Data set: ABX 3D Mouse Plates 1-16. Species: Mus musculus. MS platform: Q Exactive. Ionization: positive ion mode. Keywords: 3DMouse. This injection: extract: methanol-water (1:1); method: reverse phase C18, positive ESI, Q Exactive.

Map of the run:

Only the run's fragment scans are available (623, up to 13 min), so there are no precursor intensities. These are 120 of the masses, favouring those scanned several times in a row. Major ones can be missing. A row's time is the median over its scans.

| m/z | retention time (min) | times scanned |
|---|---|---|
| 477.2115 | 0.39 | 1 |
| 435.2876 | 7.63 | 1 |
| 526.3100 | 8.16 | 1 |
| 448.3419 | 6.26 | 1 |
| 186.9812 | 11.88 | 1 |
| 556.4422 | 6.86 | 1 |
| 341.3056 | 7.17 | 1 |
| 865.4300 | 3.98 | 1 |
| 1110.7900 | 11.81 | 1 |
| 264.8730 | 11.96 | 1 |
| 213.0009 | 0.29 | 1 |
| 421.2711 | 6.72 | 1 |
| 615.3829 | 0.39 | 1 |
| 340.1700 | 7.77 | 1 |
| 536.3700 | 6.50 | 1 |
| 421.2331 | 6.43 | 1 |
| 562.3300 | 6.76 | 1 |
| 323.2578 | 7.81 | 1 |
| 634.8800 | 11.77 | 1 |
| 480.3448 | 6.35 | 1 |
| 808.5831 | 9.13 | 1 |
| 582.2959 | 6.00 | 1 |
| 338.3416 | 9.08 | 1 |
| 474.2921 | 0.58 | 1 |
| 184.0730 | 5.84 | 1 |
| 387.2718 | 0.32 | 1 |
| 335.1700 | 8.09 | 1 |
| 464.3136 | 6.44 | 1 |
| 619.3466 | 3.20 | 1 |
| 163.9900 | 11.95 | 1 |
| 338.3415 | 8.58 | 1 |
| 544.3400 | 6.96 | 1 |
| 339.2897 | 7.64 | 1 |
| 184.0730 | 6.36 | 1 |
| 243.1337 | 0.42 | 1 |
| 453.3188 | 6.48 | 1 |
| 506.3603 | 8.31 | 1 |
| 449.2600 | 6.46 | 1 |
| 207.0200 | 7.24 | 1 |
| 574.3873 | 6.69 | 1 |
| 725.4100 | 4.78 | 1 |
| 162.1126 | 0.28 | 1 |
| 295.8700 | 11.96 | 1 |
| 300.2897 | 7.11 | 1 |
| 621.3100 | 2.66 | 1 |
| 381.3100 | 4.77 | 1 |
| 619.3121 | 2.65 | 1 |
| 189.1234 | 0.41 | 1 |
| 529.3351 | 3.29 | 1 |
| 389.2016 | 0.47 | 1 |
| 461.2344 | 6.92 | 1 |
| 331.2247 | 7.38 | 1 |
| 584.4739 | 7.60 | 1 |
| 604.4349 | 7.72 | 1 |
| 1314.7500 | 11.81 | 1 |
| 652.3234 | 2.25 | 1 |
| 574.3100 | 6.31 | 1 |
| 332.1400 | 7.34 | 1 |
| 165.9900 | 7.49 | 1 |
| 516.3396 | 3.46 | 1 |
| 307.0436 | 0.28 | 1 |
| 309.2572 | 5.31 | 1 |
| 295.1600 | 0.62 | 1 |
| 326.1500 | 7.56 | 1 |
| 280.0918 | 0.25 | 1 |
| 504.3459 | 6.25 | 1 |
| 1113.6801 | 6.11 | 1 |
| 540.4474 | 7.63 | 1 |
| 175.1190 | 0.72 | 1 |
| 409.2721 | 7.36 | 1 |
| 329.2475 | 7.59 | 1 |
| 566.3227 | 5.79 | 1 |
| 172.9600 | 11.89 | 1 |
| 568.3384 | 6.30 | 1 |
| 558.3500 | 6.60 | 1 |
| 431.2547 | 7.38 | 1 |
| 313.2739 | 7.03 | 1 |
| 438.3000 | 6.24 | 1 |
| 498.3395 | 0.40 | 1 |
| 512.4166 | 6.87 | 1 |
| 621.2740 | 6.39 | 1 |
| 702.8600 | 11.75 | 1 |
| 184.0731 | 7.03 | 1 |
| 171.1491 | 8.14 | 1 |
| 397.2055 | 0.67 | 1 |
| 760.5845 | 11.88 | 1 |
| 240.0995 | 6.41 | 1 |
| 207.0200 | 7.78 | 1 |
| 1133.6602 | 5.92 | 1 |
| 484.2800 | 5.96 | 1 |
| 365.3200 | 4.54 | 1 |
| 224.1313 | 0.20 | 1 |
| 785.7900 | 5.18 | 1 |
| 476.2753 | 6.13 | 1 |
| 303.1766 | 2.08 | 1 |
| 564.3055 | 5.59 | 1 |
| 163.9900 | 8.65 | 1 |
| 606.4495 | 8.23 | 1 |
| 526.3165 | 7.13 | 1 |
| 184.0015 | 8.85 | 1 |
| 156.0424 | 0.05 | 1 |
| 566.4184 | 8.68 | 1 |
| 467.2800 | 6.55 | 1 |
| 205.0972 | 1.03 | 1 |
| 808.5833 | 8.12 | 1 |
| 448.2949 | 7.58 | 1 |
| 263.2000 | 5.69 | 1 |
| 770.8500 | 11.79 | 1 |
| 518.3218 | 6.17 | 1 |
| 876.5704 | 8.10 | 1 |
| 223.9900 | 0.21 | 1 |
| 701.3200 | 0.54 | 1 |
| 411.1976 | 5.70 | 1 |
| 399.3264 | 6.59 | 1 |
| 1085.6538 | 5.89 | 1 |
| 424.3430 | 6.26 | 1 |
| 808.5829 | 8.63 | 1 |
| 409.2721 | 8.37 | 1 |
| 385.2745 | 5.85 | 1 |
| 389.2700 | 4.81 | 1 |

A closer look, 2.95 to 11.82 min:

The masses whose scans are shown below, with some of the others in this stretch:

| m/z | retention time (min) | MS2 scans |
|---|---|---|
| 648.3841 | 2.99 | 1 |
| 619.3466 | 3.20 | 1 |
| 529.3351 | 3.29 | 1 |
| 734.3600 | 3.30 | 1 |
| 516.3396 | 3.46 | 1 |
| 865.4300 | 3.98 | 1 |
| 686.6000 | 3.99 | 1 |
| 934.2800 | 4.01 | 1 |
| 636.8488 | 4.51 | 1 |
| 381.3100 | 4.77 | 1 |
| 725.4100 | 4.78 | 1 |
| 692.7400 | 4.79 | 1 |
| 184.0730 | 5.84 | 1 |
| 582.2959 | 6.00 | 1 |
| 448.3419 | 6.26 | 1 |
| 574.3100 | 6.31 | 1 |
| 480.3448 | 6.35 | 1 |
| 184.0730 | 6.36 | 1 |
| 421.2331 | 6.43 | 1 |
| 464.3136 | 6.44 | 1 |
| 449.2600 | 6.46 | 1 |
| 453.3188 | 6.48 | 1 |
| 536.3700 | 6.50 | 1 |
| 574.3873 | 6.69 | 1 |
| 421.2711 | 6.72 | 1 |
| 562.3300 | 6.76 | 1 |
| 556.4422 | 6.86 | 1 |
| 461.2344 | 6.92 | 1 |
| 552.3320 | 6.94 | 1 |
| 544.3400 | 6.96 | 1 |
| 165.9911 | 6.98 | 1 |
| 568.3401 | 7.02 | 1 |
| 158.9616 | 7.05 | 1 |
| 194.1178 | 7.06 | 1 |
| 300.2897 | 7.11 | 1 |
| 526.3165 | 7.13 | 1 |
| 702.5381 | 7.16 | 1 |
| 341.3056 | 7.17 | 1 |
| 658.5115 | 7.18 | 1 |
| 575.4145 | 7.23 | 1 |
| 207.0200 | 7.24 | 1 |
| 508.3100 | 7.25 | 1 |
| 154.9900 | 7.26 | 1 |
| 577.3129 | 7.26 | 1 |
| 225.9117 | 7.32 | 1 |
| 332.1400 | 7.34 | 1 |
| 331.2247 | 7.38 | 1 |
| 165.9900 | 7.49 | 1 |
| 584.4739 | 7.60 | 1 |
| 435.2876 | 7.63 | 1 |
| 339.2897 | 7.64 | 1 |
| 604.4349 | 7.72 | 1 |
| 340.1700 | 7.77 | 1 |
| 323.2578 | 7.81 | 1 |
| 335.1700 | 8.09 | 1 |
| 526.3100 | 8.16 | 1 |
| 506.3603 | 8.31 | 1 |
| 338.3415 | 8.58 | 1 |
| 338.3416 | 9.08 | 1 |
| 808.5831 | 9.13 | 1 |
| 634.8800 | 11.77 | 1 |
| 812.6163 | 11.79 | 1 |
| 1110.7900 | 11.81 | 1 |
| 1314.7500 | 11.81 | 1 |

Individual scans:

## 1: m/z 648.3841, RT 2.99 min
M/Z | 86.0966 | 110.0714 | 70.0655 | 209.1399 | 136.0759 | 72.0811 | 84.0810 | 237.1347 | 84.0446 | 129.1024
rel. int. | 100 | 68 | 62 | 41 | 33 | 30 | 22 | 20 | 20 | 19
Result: Fragments with one fitting formula: 136.0759 C8H10NO+, 129.1024 C6H13N2O+, 110.0714 C5H8N3+, 86.0966 C5H12N+, 84.0810 C5H10N+, 84.0446 C4H6NO+, 72.0811 C4H10N+, 70.0655 C4H8N+. Commonly read as 136.0759 (tyrosine immonium), 110.0714 (histidine immonium), 86.0966 (leucine or isoleucine immonium), though other structures fit. Candidate ion formulas, none certain: C32H55N3NaO9+, score 0.12.

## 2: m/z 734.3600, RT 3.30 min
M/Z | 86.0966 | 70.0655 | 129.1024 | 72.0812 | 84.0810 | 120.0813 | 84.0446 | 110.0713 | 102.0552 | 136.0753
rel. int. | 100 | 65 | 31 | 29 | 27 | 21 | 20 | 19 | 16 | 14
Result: Fragments with one fitting formula: 129.1024 C6H13N2O+, 120.0813 C8H10N+, 110.0713 C5H8N3+, 102.0552 C4H8NO2+, 86.0966 C5H12N+, 84.0810 C5H10N+, 84.0446 C4H6NO+, 72.0812 C4H10N+, 70.0655 C4H8N+. Commonly read as 120.0813 (phenylalanine immonium), 110.0713 (histidine immonium), 86.0966 (leucine or isoleucine immonium), though other structures fit.

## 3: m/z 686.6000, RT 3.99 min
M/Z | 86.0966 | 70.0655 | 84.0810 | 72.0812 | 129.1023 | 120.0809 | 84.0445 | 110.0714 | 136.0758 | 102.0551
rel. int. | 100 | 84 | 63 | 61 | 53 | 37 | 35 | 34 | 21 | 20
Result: Fragments with one fitting formula: 120.0809 C8H10N+, 110.0714 C5H8N3+, 102.0551 C4H8NO2+, 86.0966 C5H12N+, 84.0810 C5H10N+, 84.0445 C4H6NO+, 72.0812 C4H10N+, 70.0655 C4H8N+. Commonly read as 120.0809 (phenylalanine immonium), 110.0714 (histidine immonium), 86.0966 (leucine or isoleucine immonium), though other structures fit.

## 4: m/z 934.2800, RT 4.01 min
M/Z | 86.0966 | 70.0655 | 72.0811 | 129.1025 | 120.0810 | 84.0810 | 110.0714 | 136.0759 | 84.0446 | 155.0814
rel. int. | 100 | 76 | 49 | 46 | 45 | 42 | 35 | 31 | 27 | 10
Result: Fragments with one fitting formula: 136.0759 C8H10NO+, 129.1025 C6H13N2O+, 120.0810 C8H10N+, 110.0714 C5H8N3+, 86.0966 C5H12N+, 84.0810 C5H10N+, 84.0446 C4H6NO+, 72.0811 C4H10N+, 70.0655 C4H8N+. Commonly read as 136.0759 (tyrosine immonium), 120.0810 (phenylalanine immonium), 110.0714 (histidine immonium), though other structures fit.

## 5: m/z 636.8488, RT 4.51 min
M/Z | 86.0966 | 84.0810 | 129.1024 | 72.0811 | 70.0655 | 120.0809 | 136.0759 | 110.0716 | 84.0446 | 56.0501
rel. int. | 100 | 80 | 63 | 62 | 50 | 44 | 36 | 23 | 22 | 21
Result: Fragments with one fitting formula: 136.0759 C8H10NO+, 129.1024 C6H13N2O+, 120.0809 C8H10N+, 86.0966 C5H12N+, 84.0810 C5H10N+, 84.0446 C4H6NO+, 72.0811 C4H10N+, 70.0655 C4H8N+, 56.0501 C3H6N+. Commonly read as 136.0759 (tyrosine immonium), 120.0809 (phenylalanine immonium), 86.0966 (leucine or isoleucine immonium), though other structures fit.

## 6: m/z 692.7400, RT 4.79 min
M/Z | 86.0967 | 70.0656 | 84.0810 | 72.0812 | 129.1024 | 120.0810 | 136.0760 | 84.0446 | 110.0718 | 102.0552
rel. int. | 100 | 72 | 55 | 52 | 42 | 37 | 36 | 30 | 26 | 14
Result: Fragments with one fitting formula: 136.0760 C8H10NO+, 129.1024 C6H13N2O+, 120.0810 C8H10N+, 102.0552 C4H8NO2+, 86.0967 C5H12N+, 84.0810 C5H10N+, 84.0446 C4H6NO+, 72.0812 C4H10N+, 70.0656 C4H8N+. Commonly read as 136.0760 (tyrosine immonium), 120.0810 (phenylalanine immonium), 86.0967 (leucine or isoleucine immonium), though other structures fit. Candidate ion formulas, none certain: C45H94N3O+, score 0.17.

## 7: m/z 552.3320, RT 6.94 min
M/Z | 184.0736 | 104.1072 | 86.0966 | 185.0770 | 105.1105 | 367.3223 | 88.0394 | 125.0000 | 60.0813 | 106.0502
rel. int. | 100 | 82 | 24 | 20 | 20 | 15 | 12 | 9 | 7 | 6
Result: A weak lead: LPC 18:2;O2, C26H50NO9P, [M+H]+. Confidence 0.88.
Peaks: 60.0813 C3H10N+; 86.0966 C5H12N+; 88.0394 C3H6NO2+; 104.1072 C5H14NO+; 106.0502 C3H8NO3+; 125.0000 C2H6O4P+; 184.0736 C5H15NO4P+; 367.3223 C23H43O3+ (C3H8NO6P lost)

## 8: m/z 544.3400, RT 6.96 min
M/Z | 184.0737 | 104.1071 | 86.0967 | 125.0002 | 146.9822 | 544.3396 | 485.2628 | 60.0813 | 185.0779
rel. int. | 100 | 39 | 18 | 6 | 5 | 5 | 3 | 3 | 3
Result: A weak lead: LPC 20:4, C28H50NO7P, [M+H]+. Confidence 0.61.
Peaks: 86.0967 C5H12N+; 104.1071 C5H14NO+; 125.0002 C2H6O4P+; 184.0737 C5H15NO4P+; 544.3396 precursor

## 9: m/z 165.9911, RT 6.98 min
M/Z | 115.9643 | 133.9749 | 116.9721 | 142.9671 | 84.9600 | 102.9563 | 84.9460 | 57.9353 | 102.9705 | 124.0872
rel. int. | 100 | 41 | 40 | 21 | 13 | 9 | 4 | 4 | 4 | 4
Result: Likely inorganic or metal-containing ion. Confidence 0.80.

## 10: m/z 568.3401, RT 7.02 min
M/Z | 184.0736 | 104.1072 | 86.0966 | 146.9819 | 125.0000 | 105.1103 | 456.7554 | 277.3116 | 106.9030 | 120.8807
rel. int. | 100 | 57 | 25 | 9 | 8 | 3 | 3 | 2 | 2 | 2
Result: A weak lead: LPC 22:6, C30H50NO7P, [M+H]+. Confidence 0.55.
Peaks: 86.0966 C5H12N+; 104.1072 C5H14NO+; 125.0000 C2H6O4P+; 184.0736 C5H15NO4P+

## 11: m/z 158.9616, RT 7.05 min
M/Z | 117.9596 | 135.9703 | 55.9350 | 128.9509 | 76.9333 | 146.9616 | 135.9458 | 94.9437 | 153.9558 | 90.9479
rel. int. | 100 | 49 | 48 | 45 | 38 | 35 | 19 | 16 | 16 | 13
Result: Likely salt cluster ion. Confidence 0.80.

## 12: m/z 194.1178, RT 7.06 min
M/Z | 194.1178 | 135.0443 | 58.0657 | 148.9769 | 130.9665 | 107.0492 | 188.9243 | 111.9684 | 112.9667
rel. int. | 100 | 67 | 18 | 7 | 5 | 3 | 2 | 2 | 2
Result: Tentatively (4-carboxyphenyl)methyl-trimethylazanium, C[N+](C)(C)Cc1ccc(C(=O)O)cc1 (C11H16NO2, [M]+). Confidence 0.57.
Structure candidates for C11H16NO2 [M]+, most likely first: 57% (4-carboxyphenyl)methyl-trimethylazanium, C[N+](C)(C)Cc1ccc(C(=O)O)cc1; 6% (3-carboxyphenyl)methyl-trimethylazanium, C[N+](C)(C)Cc1cccc(C(=O)O)c1; 37% not listed
Peaks: 58.0657 C3H8N+ (C8H8O2 lost); 107.0492 C7H7O+ (C4H9NO lost); 135.0443 C8H7O2+ (C3H9N lost); 194.1178 precursor

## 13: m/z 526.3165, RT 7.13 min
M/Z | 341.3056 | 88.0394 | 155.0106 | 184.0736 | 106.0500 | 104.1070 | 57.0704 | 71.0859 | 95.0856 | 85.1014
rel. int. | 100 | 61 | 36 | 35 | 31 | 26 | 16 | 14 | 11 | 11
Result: A weak lead: LPS 18:0, C24H48NO9P, [M+H]+. Confidence 0.92.
Peaks: 57.0704 C4H9+; 71.0859 C5H11+; 85.1014 C6H13+; 88.0394 C3H6NO2+; 95.0856 C7H11+; 104.1070 C5H14NO+; 106.0500 C3H8NO3+; 155.0106 C3H8O5P+; 184.0736 C5H15NO4P+; 341.3056 C21H41O3+ (C3H8NO6P lost)

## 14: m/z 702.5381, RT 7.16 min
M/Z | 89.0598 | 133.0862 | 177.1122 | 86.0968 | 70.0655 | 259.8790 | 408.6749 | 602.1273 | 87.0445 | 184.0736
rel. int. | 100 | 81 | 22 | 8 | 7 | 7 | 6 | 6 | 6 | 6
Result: C35H76NO12+; most likely C35H72O12 as [M+NH4]+. No structure assigned. Confidence 0.83. Class: Organooxygen compounds.
Structure candidates for C35H72O12 [M+NH4]+, most likely first: 46% CCCCCCCCCCCCCOCCOCCOCCOCCOCCOCCOCCOCCOCCOCCOCCO; 4% CC(C)CCCCCCCCCCOCCOCCOCCOCCOCCOCCOCCOCCOCCOCCOCCO; 50% not listed
Peaks: 87.0445 C4H7O2+; 89.0598 C4H9O2+; 133.0862 C6H13O3+; 177.1122 C8H17O4+

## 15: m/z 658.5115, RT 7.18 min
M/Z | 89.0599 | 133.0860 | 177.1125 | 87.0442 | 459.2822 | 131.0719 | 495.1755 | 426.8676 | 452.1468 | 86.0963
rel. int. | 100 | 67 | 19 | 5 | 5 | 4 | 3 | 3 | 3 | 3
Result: C33H72NO11+; most likely C33H68O11 as [M+NH4]+. No structure assigned. Confidence 0.78. Class: Organooxygen compounds.
Structure candidates for C33H68O11 [M+NH4]+, most likely first: 23% C13-Alcohol-10-ethoxylate, CCCCCCCCCCCCCOCCOCCOCCOCCOCCOCCOCCOCCOCCOCCO; 20% CCCCCCCCCCCC(C)OCCOCCOCCOCCOCCOCCOCCOCCOCCOCCO; 5% CC(C)CCCCCCCCCCOCCOCCOCCOCCOCCOCCOCCOCCOCCOCCO; 52% not listed
Peaks: 87.0442 C4H7O2+; 89.0599 C4H9O2+; 133.0860 C6H13O3+; 177.1125 C8H17O4+; 459.2822 C20H43O11+ (C13H29N lost)

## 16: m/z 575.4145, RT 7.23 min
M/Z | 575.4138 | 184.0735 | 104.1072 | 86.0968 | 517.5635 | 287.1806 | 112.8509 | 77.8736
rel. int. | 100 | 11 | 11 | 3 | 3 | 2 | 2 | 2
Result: Fragments with one fitting formula: 104.1072 C5H14NO+, 86.0968 C5H12N+. Commonly read as 104.1072 (choline), though other structures fit.

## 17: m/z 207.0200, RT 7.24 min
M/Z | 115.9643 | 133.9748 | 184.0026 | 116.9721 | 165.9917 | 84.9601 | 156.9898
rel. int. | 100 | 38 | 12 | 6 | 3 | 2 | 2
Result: Likely inorganic or metal-containing ion. This scan alone may not settle the call. Confidence 0.78.

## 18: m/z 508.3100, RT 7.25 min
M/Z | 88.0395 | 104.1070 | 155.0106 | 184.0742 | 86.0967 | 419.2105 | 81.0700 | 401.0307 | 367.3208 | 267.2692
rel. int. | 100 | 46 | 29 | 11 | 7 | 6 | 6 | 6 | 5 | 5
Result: Fragments with one fitting formula: 104.1070 C5H14NO+, 88.0395 C3H6NO2+, 86.0967 C5H12N+, 81.0700 C6H9+. Commonly read as 104.1070 (choline), though other structures fit.

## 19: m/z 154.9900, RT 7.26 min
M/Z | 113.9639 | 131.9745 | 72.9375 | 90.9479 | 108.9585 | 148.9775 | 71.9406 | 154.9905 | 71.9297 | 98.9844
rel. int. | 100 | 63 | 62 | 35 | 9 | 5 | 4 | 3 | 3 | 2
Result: Likely inorganic or metal-containing ion. Confidence 0.80.

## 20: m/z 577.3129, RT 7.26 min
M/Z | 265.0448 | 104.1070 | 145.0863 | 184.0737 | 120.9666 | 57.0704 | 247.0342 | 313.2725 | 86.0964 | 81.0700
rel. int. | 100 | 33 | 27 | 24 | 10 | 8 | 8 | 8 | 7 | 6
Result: Tentative composition C26H51NaO10P+.
Peaks: 57.0704 C4H9+; 81.0700 C6H9+; 145.0863 C7H13O3+; 247.0342 C7H13NaO6P+; 265.0448 C7H15NaO7P+

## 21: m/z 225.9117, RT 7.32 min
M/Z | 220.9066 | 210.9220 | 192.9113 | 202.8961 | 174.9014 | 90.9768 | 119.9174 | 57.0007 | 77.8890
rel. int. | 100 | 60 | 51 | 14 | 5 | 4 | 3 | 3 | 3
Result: Likely inorganic or metal-containing ion. Confidence 0.80.

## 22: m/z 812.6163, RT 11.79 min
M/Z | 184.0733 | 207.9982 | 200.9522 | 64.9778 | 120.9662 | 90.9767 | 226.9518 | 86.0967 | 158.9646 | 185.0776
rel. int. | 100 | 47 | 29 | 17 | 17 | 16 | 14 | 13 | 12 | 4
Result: C46H87NO8P+; most likely C46H86NO8P as [M+H]+. No structure assigned.

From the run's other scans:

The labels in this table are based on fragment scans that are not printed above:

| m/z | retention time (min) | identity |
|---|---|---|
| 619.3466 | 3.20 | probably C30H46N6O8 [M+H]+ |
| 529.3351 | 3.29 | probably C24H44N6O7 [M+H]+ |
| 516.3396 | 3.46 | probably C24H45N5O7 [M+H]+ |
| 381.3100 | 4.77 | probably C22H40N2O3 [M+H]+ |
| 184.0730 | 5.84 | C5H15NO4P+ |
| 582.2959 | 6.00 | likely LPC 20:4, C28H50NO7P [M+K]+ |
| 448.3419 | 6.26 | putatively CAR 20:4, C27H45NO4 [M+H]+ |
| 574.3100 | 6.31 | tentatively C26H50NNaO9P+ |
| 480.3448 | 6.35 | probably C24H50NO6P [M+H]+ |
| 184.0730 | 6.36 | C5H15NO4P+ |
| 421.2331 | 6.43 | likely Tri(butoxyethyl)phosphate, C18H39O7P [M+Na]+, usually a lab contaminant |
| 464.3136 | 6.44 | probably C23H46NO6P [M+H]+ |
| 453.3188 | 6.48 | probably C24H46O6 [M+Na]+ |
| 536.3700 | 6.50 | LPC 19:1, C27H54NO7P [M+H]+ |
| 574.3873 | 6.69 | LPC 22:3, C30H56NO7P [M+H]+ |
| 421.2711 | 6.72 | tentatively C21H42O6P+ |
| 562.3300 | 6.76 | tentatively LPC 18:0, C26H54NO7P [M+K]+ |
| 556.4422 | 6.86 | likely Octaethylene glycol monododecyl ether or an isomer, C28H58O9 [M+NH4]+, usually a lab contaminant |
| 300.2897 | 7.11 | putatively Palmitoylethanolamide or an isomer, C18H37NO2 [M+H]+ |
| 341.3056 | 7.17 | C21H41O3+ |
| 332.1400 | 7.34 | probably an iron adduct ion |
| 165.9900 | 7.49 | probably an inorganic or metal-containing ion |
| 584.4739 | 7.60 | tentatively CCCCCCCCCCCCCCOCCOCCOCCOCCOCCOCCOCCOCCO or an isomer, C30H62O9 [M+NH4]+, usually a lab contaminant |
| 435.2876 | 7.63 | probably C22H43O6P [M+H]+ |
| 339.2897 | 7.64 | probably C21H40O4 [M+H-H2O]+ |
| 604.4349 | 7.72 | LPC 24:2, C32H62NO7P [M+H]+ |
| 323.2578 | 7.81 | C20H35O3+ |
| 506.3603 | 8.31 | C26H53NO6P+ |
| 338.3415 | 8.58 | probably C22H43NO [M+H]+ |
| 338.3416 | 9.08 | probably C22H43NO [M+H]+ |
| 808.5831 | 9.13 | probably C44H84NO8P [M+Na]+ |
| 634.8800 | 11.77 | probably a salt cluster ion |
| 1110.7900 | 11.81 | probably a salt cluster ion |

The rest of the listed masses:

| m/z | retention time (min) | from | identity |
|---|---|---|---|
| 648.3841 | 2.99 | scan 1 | not assigned |
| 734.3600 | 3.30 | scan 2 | not assigned |
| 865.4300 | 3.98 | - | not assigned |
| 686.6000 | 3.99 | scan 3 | not assigned |
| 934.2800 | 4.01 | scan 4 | not assigned |
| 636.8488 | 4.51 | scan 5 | not assigned |
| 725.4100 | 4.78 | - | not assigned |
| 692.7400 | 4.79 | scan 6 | not assigned |
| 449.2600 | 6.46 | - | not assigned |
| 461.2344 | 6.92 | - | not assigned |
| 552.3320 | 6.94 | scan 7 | tentatively LPC 18:2;O2, C26H50NO9P [M+H]+ |
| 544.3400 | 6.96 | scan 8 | tentatively LPC 20:4, C28H50NO7P [M+H]+ |
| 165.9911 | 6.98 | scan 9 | probably an inorganic or metal-containing ion |
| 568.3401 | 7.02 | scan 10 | tentatively LPC 22:6, C30H50NO7P [M+H]+ |
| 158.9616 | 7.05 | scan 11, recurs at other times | probably a salt cluster ion (perhaps background, or a peak's tail) |
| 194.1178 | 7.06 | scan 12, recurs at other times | tentatively (4-carboxyphenyl)methyl-trimethylazanium, C11H16NO2 [M]+, usually a lab contaminant (perhaps background, or a peak's tail) |
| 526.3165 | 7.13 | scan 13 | tentatively LPS 18:0, C24H48NO9P [M+H]+ |
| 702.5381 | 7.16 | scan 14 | probably C35H72O12 [M+NH4]+ |
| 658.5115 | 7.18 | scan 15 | probably C33H68O11 [M+NH4]+ |
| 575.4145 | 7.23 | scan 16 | not assigned |
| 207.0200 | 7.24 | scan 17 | probably an inorganic or metal-containing ion |
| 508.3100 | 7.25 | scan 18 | not assigned |
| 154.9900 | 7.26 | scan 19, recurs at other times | probably an inorganic or metal-containing ion (perhaps background, or a peak's tail) |
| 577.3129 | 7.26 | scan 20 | tentatively C26H51NaO10P+ |
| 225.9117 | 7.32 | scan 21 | probably an inorganic or metal-containing ion |
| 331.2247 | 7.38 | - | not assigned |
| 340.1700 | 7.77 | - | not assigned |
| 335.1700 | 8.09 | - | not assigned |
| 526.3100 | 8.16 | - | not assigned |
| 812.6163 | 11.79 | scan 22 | probably C46H86NO8P [M+H]+ |
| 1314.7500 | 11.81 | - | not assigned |